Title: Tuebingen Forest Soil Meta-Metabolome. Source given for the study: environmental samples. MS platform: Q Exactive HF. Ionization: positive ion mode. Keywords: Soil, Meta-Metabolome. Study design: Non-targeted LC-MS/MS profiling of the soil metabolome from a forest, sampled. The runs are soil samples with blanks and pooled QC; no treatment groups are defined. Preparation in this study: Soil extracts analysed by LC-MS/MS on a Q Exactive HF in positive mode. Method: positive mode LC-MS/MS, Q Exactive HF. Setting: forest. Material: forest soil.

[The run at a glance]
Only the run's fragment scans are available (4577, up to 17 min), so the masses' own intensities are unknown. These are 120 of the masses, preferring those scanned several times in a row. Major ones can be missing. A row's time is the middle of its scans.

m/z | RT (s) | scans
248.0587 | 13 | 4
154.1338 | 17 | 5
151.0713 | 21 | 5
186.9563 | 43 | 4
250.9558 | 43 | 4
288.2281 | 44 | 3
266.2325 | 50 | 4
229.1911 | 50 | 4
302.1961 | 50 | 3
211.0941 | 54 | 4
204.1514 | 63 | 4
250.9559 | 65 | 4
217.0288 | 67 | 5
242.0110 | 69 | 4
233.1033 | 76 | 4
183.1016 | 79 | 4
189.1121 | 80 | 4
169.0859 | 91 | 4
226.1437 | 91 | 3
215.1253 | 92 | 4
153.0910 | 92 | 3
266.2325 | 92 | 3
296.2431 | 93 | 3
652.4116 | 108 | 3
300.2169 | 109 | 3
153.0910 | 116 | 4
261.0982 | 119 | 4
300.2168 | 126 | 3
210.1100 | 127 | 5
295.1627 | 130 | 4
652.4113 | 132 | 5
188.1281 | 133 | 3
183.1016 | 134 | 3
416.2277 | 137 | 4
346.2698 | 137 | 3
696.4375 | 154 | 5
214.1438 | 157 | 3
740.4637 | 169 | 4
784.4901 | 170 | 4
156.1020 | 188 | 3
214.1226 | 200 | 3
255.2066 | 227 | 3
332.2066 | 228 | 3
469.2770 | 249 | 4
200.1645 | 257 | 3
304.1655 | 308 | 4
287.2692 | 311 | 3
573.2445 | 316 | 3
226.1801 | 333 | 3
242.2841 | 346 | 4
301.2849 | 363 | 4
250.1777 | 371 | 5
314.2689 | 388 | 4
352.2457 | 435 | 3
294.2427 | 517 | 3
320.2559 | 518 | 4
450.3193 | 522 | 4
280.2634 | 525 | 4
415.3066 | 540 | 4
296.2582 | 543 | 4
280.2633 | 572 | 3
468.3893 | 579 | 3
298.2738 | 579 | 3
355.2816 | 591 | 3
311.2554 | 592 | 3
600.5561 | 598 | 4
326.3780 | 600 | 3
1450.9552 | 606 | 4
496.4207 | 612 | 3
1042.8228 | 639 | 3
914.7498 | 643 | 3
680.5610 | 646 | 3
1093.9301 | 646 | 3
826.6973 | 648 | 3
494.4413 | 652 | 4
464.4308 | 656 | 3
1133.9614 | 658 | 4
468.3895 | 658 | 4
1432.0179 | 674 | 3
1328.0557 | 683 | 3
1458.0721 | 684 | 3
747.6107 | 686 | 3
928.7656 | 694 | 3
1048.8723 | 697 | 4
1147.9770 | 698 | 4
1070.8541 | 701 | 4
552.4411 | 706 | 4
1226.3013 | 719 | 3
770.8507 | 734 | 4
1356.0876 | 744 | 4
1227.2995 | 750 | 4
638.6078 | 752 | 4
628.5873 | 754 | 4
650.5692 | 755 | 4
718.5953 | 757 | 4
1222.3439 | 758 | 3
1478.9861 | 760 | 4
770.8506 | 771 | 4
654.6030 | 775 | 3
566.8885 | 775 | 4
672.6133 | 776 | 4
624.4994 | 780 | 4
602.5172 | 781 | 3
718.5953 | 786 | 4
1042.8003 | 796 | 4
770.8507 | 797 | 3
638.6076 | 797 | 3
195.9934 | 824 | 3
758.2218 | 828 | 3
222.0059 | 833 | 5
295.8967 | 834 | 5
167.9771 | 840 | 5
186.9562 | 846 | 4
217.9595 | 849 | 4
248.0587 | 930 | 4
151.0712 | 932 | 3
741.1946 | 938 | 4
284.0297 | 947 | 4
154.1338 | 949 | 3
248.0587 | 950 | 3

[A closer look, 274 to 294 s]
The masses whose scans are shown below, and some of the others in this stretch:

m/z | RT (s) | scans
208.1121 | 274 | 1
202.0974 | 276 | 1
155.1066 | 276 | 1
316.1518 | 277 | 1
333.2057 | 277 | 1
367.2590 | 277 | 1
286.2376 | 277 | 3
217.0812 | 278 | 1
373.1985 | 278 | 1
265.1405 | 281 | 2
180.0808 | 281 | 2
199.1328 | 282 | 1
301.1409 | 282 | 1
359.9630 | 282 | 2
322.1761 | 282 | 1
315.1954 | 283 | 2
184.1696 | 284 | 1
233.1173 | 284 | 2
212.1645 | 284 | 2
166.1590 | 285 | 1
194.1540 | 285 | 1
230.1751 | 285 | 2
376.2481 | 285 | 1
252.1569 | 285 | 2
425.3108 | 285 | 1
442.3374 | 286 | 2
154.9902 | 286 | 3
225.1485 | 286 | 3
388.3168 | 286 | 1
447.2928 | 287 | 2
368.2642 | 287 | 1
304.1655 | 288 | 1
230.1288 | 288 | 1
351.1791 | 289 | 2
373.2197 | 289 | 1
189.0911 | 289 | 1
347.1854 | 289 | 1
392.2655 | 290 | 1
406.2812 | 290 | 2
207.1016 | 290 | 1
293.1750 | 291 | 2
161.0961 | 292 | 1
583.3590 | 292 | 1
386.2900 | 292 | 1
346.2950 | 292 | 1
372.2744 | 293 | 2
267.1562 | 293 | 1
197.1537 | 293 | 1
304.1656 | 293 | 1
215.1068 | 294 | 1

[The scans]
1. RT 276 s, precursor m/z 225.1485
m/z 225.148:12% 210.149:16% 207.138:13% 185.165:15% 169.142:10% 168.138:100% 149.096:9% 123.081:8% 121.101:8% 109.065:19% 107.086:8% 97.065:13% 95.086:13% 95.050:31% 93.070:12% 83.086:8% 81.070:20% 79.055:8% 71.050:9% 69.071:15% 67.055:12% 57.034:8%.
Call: C13H21O3+; most likely C13H20O3 as [M+H]+. No structure assigned.
Peaks:
  225.148: precursor
  207.138: C13H19O2+ loss of H2O
  149.096: C10H13O+ loss of C3H8O2
  123.081: C8H11O+ loss of C5H10O2
  121.101: C9H13+ loss of C4H8O3
  109.065: C7H9O+ loss of C6H12O2
  107.086: C8H11+ loss of C5H10O3
  97.065: C6H9O+ loss of C7H12O2
  95.086: C7H11+ loss of C6H10O3
  95.050: C6H7O+ loss of C7H14O2
  93.070: C7H9+ loss of C6H12O3
  83.086: C6H11+ loss of C7H10O3
  81.070: C6H9+ loss of C7H12O3
  79.055: C6H7+ loss of C7H14O3
  71.050: C4H7O+ loss of C9H14O2
  69.071: C5H9+ loss of C8H12O3
  67.055: C5H7+ loss of C8H14O3
  57.034: C3H5O+ loss of C10H16O2

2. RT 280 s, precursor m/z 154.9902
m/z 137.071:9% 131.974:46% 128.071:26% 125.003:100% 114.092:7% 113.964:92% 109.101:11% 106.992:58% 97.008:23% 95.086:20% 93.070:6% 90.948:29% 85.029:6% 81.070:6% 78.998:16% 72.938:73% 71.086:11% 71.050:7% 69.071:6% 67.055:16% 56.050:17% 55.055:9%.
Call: Probably not a sample metabolite as such: iron adduct ion, FeC4H7N2O+.

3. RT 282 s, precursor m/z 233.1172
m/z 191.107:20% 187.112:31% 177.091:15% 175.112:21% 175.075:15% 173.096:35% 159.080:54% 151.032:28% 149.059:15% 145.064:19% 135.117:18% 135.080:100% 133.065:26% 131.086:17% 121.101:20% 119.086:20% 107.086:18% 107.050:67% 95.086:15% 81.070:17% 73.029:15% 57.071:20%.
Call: Ion formula C14H17O3+; adduct and structure open.
Peaks:
  191.107: C12H15O2+ loss of C2H2O
  187.112: C13H15O+ loss of CH2O2
  175.112: C12H15O+ loss of C2H2O2
  175.075: C11H11O2+ loss of C3H6O
  173.096: C12H13O+ loss of C2H4O2
  159.080: C11H11O+ loss of C3H6O2
  149.059: C9H9O2+ loss of C5H8O
  135.117: C10H15+ loss of C4H2O3
  135.080: C9H11O+ loss of C5H6O2
  133.065: C9H9O+ loss of C5H8O2
  131.086: C10H11+ loss of C4H6O3
  121.101: C9H13+ loss of C5H4O3
  119.086: C9H11+ loss of C5H6O3
  107.086: C8H11+ loss of C6H6O3
  107.050: C7H7O+ loss of C7H10O2
  95.086: C7H11+ loss of C7H6O3
  81.070: C6H9+ loss of C8H8O3
  73.029: C3H5O2+ loss of C11H12O
  57.071: C4H9+ loss of C10H8O3

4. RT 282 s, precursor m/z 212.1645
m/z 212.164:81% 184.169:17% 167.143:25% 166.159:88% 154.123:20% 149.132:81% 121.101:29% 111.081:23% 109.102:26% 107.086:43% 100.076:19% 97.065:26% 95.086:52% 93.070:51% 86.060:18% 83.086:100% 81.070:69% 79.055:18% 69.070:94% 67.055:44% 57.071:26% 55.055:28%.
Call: Ion formula C12H22NO2+; adduct and structure open.
Candidates, with the chance of each:
  azacyclotridecane-2,13-dione, O=C1CCCCCCCCCCC(=O)N1 as [M+H]+ (16%)
  12-amino-12-oxododecanoic acid, NC(=O)CCCCCCCCCCC(=O)O as [M+H-H2O]+ (in silico) (9%)
  none of these (75%)
Peaks:
  212.164: precursor
  184.169: C11H22NO+ loss of CO
  167.143: C11H19O+ loss of CH3NO
  166.159: C11H20N+ loss of CH2O2
  154.123: C9H16NO+ loss of C3H6O
  149.132: C11H17+ loss of CH5NO2
  121.101: C9H13+ loss of C3H9NO2
  111.081: C7H11O+ loss of C5H11NO
  109.102: C8H13+ loss of C4H9NO2
  107.086: C8H11+ loss of C4H11NO2
  100.076: C5H10NO+ loss of C7H12O
  97.065: C6H9O+ loss of C6H13NO
  95.086: C7H11+ loss of C5H11NO2
  93.070: C7H9+ loss of C5H13NO2
  86.060: C4H8NO+ loss of C8H14O
  83.086: C6H11+ loss of C6H11NO2
  81.070: C6H9+ loss of C6H13NO2
  79.055: C6H7+ loss of C6H15NO2
  69.070: C5H9+ loss of C7H13NO2
  67.055: C5H7+ loss of C7H15NO2
  57.071: C4H9+ loss of C8H13NO2
  55.055: C4H7+ loss of C8H15NO2

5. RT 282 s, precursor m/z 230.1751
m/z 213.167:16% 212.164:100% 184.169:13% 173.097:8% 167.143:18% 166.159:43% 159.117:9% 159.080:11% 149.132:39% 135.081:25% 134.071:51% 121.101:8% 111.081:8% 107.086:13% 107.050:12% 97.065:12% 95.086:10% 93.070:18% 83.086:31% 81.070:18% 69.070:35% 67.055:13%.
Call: C12H24NO3+; most likely C12H23NO3 as [M+H]+. No structure assigned. Class: Fatty Acyls.
Candidates for C12H23NO3 [M+H]+, with the chance of each:
  12-amino-12-oxododecanoic acid, NC(=O)CCCCCCCCCCC(=O)O (in silico) (21%)
  none of these (79%)
Peaks:
  212.164: C12H22NO2+ loss of H2O
  184.169: C11H22NO+ loss of CH2O2
  167.143: C11H19O+ loss of CH5NO2
  166.159: C11H20N+ loss of CH2O2 + H2O
  159.117: C12H15+
  149.132: C11H17+
  135.081: C9H11O+
  121.101: C9H13+
  111.081: C7H11O+ loss of C5H13NO2
  107.086: C8H11+
  107.050: C7H7O+
  97.065: C6H9O+ loss of C6H15NO2
  95.086: C7H11+ loss of C5H13NO3
  93.070: C7H9+
  83.086: C6H11+ loss of C6H13NO3
  81.070: C6H9+ loss of C6H15NO3
  69.070: C5H9+ loss of C7H15NO3
  67.055: C5H7+ loss of C7H17NO3

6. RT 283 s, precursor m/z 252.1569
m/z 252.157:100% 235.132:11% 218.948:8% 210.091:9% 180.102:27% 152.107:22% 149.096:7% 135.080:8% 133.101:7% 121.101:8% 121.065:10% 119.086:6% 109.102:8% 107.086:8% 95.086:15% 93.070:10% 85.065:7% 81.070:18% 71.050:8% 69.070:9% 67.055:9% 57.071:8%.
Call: Comes out with scan 5, and together they fit one molecule, C12H23NO3, as [M+H]+ there and [M+Na]+ here. That would make the ion C12H23NNaO3+.
Peaks:
  252.157: precursor
  152.107: C9H14NO+
  149.096: C10H13O+
  135.080: C9H11O+
  133.101: C10H13+
  121.101: C9H13+
  121.065: C8H9O+
  119.086: C9H11+
  109.102: C8H13+ loss of C4H10NNaO3
  107.086: C8H11+
  95.086: C7H11+ loss of C5H12NNaO3
  93.070: C7H9+
  85.065: C5H9O+ loss of C7H14NNaO2
  81.070: C6H9+ loss of C6H14NNaO3
  71.050: C4H7O+ loss of C8H16NNaO2
  69.070: C5H9+ loss of C7H14NNaO3
  67.055: C5H7+ loss of C7H16NNaO3
  57.071: C4H9+ loss of C8H14NNaO3

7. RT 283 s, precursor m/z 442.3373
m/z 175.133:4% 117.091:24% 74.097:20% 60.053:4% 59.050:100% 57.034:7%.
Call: Likely PPG (7), CC(O)COC(C)COC(C)COC(C)COC(C)COC(C)COC(C)CO (C21H44O8, [M+NH4]+). Class: Organooxygen compounds.
Candidates for C21H44O8 [M+NH4]+, with the chance of each:
  PPG (7), CC(O)COC(C)COC(C)COC(C)COC(C)COC(C)COC(C)CO (83%)
  CC(O)COCC(C)OCC(C)OCC(C)OCC(C)OCC(C)OCC(C)O (3%)
  none of these (14%)
Peaks:
  175.133: C9H19O3+
  117.091: C6H13O2+
  59.050: C3H7O+
  57.034: C3H5O+

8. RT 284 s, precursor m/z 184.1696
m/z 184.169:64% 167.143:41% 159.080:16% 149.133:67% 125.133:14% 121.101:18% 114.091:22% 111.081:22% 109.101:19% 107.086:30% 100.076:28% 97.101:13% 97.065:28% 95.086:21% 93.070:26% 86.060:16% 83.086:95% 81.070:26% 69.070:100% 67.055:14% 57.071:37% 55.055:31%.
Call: Ion formula C11H22NO+; adduct and structure open.
Peaks:
  184.169: precursor
  167.143: C11H19O+ loss of NH3
  149.133: C11H17+ loss of H2O + NH3
  125.133: C9H17+ loss of C2H5NO
  121.101: C9H13+
  114.091: C6H12NO+ loss of C5H10
  111.081: C7H11O+ loss of C4H11N
  109.101: C8H13+ loss of C3H9NO
  107.086: C8H11+
  100.076: C5H10NO+ loss of C6H12
  97.101: C7H13+ loss of C4H9NO
  97.065: C6H9O+ loss of C5H13N
  95.086: C7H11+ loss of C4H11NO
  93.070: C7H9+
  86.060: C4H8NO+ loss of C7H14
  83.086: C6H11+ loss of C5H11NO
  81.070: C6H9+ loss of C5H13NO
  69.070: C5H9+ loss of C6H13NO
  67.055: C5H7+ loss of C6H15NO
  57.071: C4H9+ loss of C7H13NO
  55.055: C4H7+ loss of C7H15NO

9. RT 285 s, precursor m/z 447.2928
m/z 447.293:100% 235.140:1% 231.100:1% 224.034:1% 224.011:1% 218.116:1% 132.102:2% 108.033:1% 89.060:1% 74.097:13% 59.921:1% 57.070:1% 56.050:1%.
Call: Comes out with scan 7, and together they fit one molecule, C21H44O8, as [M+NH4]+ there and [M+Na]+ here. That would make the ion C21H44NaO8+.

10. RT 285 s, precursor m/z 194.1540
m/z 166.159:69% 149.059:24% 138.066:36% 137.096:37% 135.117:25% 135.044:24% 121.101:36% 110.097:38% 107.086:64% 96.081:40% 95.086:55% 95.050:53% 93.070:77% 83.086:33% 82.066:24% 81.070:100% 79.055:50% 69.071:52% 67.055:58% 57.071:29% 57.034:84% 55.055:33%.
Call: Comes out with scan 5, and the two masses fit one molecule, C12H23NO3, as [M+H]+ there and [M+H-2H2O]+ here. So this ion is probably C12H20NO+.
Peaks:
  166.159: C11H20N+ loss of CO
  137.096: C9H13O+ loss of C3H7N
  135.117: C10H15+ loss of C2H5NO
  121.101: C9H13+ loss of C3H7NO
  110.097: C7H12N+ loss of C5H8O
  107.086: C8H11+ loss of C4H9NO
  96.081: C6H10N+ loss of C6H10O
  95.086: C7H11+ loss of C5H9NO
  95.050: C6H7O+ loss of C6H13N
  93.070: C7H9+ loss of C5H11NO
  83.086: C6H11+ loss of C6H9NO
  82.066: C5H8N+ loss of C7H12O
  81.070: C6H9+ loss of C6H11NO
  79.055: C6H7+ loss of C6H13NO
  69.071: C5H9+ loss of C7H11NO
  67.055: C5H7+ loss of C7H13NO
  57.071: C4H9+ loss of C8H11NO
  57.034: C3H5O+ loss of C9H15N
  55.055: C4H7+ loss of C8H13NO

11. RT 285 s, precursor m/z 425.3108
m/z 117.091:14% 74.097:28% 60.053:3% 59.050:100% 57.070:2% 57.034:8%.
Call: Appears at about the same time as scan 7, and the two masses fit one molecule, C21H44O8, as [M+NH4]+ there and [M+H]+ here. Without that clue: Tentatively CC(O)COCC(C)OCC(C)OCC(C)OCC(C)OCC(C)OCC(C)O or a related isomer (C21H44O8, [M+H]+). Class: Organooxygen compounds.
Peaks:
  117.091: C6H13O2+
  59.050: C3H7O+
  57.034: C3H5O+

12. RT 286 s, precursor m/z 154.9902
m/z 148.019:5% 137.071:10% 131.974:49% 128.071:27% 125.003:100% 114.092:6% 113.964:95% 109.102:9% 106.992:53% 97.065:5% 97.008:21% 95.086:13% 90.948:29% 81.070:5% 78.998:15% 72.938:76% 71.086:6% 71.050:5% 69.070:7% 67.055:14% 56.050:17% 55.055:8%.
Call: Probably not a sample metabolite as such: iron adduct ion, FeC4H7N2O+.

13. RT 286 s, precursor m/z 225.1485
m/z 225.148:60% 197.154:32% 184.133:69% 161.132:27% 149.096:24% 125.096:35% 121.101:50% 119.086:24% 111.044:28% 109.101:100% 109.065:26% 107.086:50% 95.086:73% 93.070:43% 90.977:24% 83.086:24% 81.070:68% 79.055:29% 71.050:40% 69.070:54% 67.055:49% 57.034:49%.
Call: Losses from the precursor: CO to 197.154, CH2O2 + H2O to 161.132. By mass alone: 149.096 C10H13O+, 125.096 C8H13O+, 121.101 C9H13+, 119.086 C9H11+, 111.044 C6H7O2+, 109.101 C8H13+, 109.065 C7H9O+, 107.086 C8H11+, 95.086 C7H11+, 93.070 C7H9+, 83.086 C6H11+, 81.070 C6H9+, 79.055 C6H7+, 71.050 C4H7O+, 69.070 C5H9+, 67.055 C5H7+, 57.034 C3H5O+.

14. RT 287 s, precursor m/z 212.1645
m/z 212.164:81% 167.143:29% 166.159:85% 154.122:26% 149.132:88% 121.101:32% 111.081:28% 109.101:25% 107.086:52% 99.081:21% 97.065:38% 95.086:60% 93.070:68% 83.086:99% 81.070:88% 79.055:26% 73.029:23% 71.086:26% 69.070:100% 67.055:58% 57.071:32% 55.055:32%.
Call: Comes out with scan 5, and the two masses fit one molecule, C12H23NO3, as [M+H]+ there and [M+H-H2O]+ here. The ion is then C12H22NO2+.
Candidates, with the chance of each:
  azacyclotridecane-2,13-dione, O=C1CCCCCCCCCCC(=O)N1 as [M+H]+ (16%)
  12-amino-12-oxododecanoic acid, NC(=O)CCCCCCCCCCC(=O)O as [M+H-H2O]+ (in silico) (9%)
  none of these (75%)
Peaks:
  212.164: precursor
  167.143: C11H19O+ loss of CH3NO
  166.159: C11H20N+ loss of CH2O2
  154.122: C9H16NO+ loss of C3H6O
  149.132: C11H17+ loss of CH5NO2
  121.101: C9H13+ loss of C3H9NO2
  111.081: C7H11O+ loss of C5H11NO
  109.101: C8H13+ loss of C4H9NO2
  107.086: C8H11+ loss of C4H11NO2
  99.081: C6H11O+ loss of C6H11NO
  97.065: C6H9O+ loss of C6H13NO
  95.086: C7H11+ loss of C5H11NO2
  93.070: C7H9+ loss of C5H13NO2
  83.086: C6H11+ loss of C6H11NO2
  81.070: C6H9+ loss of C6H13NO2
  79.055: C6H7+ loss of C6H15NO2
  73.029: C3H5O2+ loss of C9H17N
  71.086: C5H11+ loss of C7H11NO2
  69.070: C5H9+ loss of C7H13NO2
  67.055: C5H7+ loss of C7H15NO2
  57.071: C4H9+ loss of C8H13NO2
  55.055: C4H7+ loss of C8H15NO2

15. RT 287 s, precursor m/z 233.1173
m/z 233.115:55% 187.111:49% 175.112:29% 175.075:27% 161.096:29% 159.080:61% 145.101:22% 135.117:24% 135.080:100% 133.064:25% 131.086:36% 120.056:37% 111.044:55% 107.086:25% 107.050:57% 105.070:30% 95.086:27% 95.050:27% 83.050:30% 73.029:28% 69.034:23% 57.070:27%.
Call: Losses from the precursor: CH2O2 to 187.111. By mass alone: 161.096 C11H13O+, 145.101 C11H13+, 135.080 C9H11O+, 131.086 C10H11+, 111.044 C6H7O2+, 107.050 C7H7O+, 105.070 C8H9+, 95.086 C7H11+, 95.050 C6H7O+, 83.050 C5H7O+, 73.029 C3H5O2+, 69.034 C4H5O+, 57.070 C4H9+.

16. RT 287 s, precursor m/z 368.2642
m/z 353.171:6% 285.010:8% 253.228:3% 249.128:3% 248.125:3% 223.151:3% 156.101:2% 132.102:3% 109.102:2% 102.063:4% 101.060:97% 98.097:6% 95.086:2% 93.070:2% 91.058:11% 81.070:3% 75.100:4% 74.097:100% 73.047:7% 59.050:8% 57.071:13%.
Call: Tentative composition C17H38NO7+. This spectrum alone may not be enough to confirm it.
Peaks:
  101.060: C5H9O2+
  59.050: C3H7O+
  57.071: C4H9+

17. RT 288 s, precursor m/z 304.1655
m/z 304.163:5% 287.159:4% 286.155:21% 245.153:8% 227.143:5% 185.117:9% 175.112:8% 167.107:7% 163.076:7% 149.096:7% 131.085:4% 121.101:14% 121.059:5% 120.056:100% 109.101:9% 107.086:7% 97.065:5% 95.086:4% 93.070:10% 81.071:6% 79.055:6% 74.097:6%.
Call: C16H22N3O3+; most likely C16H21N3O3 as [M+H]+. No structure assigned.
Peaks:
  286.155: C16H20N3O2+ loss of H2O
  185.117: C10H17O3+ loss of C6H5N3
  175.112: C12H15O+ loss of C4H7N3O2
  167.107: C10H15O2+ loss of C6H7N3O
  163.076: C10H11O2+ loss of C6H11N3O
  149.096: C10H13O+ loss of C6H9N3O2
  131.085: C10H11+ loss of C6H11N3O3
  121.101: C9H13+ loss of C7H9N3O3
  120.056: C6H6N3+ loss of C10H16O3
  109.101: C8H13+ loss of C8H9N3O3
  107.086: C8H11+ loss of C8H11N3O3
  97.065: C6H9O+
  95.086: C7H11+
  93.070: C7H9+
  81.071: C6H9+
  79.055: C6H7+
  74.097: C4H12N+

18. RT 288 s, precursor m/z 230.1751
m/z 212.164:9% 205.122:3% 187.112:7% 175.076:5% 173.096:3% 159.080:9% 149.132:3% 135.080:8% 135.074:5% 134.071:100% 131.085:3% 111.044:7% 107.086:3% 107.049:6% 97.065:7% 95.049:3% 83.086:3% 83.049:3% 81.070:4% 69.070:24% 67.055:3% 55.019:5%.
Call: Tentative composition C12H24NO3+.

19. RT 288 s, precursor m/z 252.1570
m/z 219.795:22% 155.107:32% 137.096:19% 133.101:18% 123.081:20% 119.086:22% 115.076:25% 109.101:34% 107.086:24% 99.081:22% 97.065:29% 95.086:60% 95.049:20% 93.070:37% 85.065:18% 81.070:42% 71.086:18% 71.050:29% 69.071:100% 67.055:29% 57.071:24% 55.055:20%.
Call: Appears at about the same time as scan 5, and the two masses fit one molecule, C12H23NO3, as [M+H]+ there and [M+Na]+ here. The ion is then C12H23NNaO3+.
Peaks:
  155.107: C9H15O2+ loss of C3H8NNaO
  137.096: C9H13O+
  133.101: C10H13+
  123.081: C8H11O+
  119.086: C9H11+
  115.076: C6H11O2+ loss of C6H12NNaO
  109.101: C8H13+ loss of C4H10NNaO3
  107.086: C8H11+
  99.081: C6H11O+ loss of C6H12NNaO2
  97.065: C6H9O+ loss of C6H14NNaO2
  95.086: C7H11+ loss of C5H12NNaO3
  95.049: C6H7O+
  93.070: C7H9+
  85.065: C5H9O+ loss of C7H14NNaO2
  81.070: C6H9+ loss of C6H14NNaO3
  71.086: C5H11+ loss of C7H12NNaO3
  71.050: C4H7O+ loss of C8H16NNaO2
  69.071: C5H9+ loss of C7H14NNaO3
  67.055: C5H7+ loss of C7H16NNaO3
  57.071: C4H9+ loss of C8H14NNaO3
  55.055: C4H7+ loss of C8H16NNaO3

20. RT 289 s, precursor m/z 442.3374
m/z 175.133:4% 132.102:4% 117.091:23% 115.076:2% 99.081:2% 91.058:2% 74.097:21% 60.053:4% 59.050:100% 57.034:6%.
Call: Ion formula C21H48NO8+; adduct and structure open. Class: Organooxygen compounds.
Peaks:
  117.091: C6H13O2+
  59.050: C3H7O+
  57.034: C3H5O+

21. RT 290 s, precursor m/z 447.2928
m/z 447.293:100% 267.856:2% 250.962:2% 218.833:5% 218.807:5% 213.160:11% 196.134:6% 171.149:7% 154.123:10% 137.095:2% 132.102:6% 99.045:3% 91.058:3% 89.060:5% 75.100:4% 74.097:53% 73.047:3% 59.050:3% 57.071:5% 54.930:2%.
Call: Comes out with scan 7, and the two masses fit one molecule, C21H44O8, as [M+NH4]+ there and [M+Na]+ here. The ion is then C21H44NaO8+.

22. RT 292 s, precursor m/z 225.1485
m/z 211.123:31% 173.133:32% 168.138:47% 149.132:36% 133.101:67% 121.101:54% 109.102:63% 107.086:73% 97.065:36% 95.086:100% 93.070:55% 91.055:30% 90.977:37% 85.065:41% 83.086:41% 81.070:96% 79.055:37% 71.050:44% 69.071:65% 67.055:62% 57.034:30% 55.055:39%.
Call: Ion formula C13H21O3+; adduct and structure open.
Peaks:
  149.132: C11H17+ loss of C2H4O3
  133.101: C10H13+ loss of C3H8O3
  121.101: C9H13+ loss of C4H8O3
  109.102: C8H13+ loss of C5H8O3
  107.086: C8H11+ loss of C5H10O3
  97.065: C6H9O+ loss of C7H12O2
  95.086: C7H11+ loss of C6H10O3
  93.070: C7H9+ loss of C6H12O3
  91.055: C7H7+ loss of C6H14O3
  85.065: C5H9O+ loss of C8H12O2
  83.086: C6H11+ loss of C7H10O3
  81.070: C6H9+ loss of C7H12O3
  79.055: C6H7+ loss of C7H14O3
  71.050: C4H7O+ loss of C9H14O2
  69.071: C5H9+ loss of C8H12O3
  67.055: C5H7+ loss of C8H14O3
  57.034: C3H5O+ loss of C10H16O2
  55.055: C4H7+ loss of C9H14O3

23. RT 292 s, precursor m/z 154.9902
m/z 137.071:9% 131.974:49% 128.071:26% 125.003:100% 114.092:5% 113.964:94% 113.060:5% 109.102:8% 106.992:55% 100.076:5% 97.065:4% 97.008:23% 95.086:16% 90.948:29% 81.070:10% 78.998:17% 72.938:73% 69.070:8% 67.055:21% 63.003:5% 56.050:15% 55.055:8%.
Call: Probably not a sample metabolite as such: iron adduct ion, FeC4H7N2O+.

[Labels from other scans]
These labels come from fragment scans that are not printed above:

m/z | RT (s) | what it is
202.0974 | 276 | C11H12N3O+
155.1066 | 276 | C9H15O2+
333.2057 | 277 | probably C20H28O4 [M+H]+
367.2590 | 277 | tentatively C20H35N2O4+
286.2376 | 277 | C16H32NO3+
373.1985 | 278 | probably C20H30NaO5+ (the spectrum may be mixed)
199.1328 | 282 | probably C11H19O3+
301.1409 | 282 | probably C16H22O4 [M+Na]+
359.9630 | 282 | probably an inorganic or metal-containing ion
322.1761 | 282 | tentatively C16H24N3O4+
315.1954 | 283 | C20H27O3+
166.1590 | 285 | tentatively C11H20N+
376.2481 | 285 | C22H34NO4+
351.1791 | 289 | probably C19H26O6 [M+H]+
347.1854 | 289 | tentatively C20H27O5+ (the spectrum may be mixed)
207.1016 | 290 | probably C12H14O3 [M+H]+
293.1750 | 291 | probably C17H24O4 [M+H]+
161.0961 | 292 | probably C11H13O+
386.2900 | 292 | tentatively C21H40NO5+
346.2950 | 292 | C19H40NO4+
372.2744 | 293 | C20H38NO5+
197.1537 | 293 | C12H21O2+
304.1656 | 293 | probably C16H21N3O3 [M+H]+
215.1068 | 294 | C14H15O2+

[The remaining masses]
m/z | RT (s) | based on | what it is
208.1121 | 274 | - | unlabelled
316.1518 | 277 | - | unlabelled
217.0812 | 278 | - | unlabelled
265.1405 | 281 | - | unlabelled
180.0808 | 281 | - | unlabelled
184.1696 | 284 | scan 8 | C11H22NO+
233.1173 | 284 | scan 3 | C14H17O3+
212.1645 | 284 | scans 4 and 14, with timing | probably [M+H-H2O]+ of the molecule that gives 230.1751 (C12H23NO3)
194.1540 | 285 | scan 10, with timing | probably [M+H-2H2O]+ of the molecule that gives 230.1751 (C12H23NO3)
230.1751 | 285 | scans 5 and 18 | probably C12H23NO3 [M+H]+
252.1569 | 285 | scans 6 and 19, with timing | probably [M+Na]+ of the molecule that gives 230.1751 (C12H23NO3)
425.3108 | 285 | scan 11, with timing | tentatively CC(O)COCC(C)OCC(C)OCC(C)OCC(C)OCC(C)OCC(C)O or an isomer, C21H44O8 [M+H]+, usually a lab contaminant, though it may just be [M+H]+ of the molecule that gives 442.3374 (likely PPG (7)), usually a lab contaminant
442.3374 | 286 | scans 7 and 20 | likely PPG (7), C21H44O8 [M+NH4]+, usually a lab contaminant
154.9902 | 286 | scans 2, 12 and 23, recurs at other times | probably an iron adduct ion (perhaps background, or a peak's tail)
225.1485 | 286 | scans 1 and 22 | probably C13H20O3 [M+H]+
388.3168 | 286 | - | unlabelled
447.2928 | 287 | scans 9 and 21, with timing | probably [M+Na]+ of the molecule that gives 442.3374 (likely PPG (7)), usually a lab contaminant
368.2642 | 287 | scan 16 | tentatively C17H38NO7+
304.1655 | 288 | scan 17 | probably C16H21N3O3 [M+H]+
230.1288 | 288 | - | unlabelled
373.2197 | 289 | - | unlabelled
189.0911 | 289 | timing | probably [M+H-H2O]+ of the molecule that gives 207.1016 (C12H14O3)
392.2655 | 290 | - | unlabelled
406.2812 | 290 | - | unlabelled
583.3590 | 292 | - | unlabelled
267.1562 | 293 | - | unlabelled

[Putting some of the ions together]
- At 285 s, 4 masses probably come from one molecule, C12H23NO3: 230.1751 [M+H]+, 252.1569 [M+Na]+, 212.1645 [M+H-H2O]+ and 194.1540 [M+H-2H2O]+.
- At 286 s, 2 masses probably come from one molecule, likely PPG (7) (C21H44O8), usually a lab contaminant: 442.3374 [M+NH4]+ and 447.2928 [M+Na]+.
- At 290 s, 2 masses probably come from one molecule, C12H14O3: 207.1016 [M+H]+ and 189.0911 [M+H-H2O]+.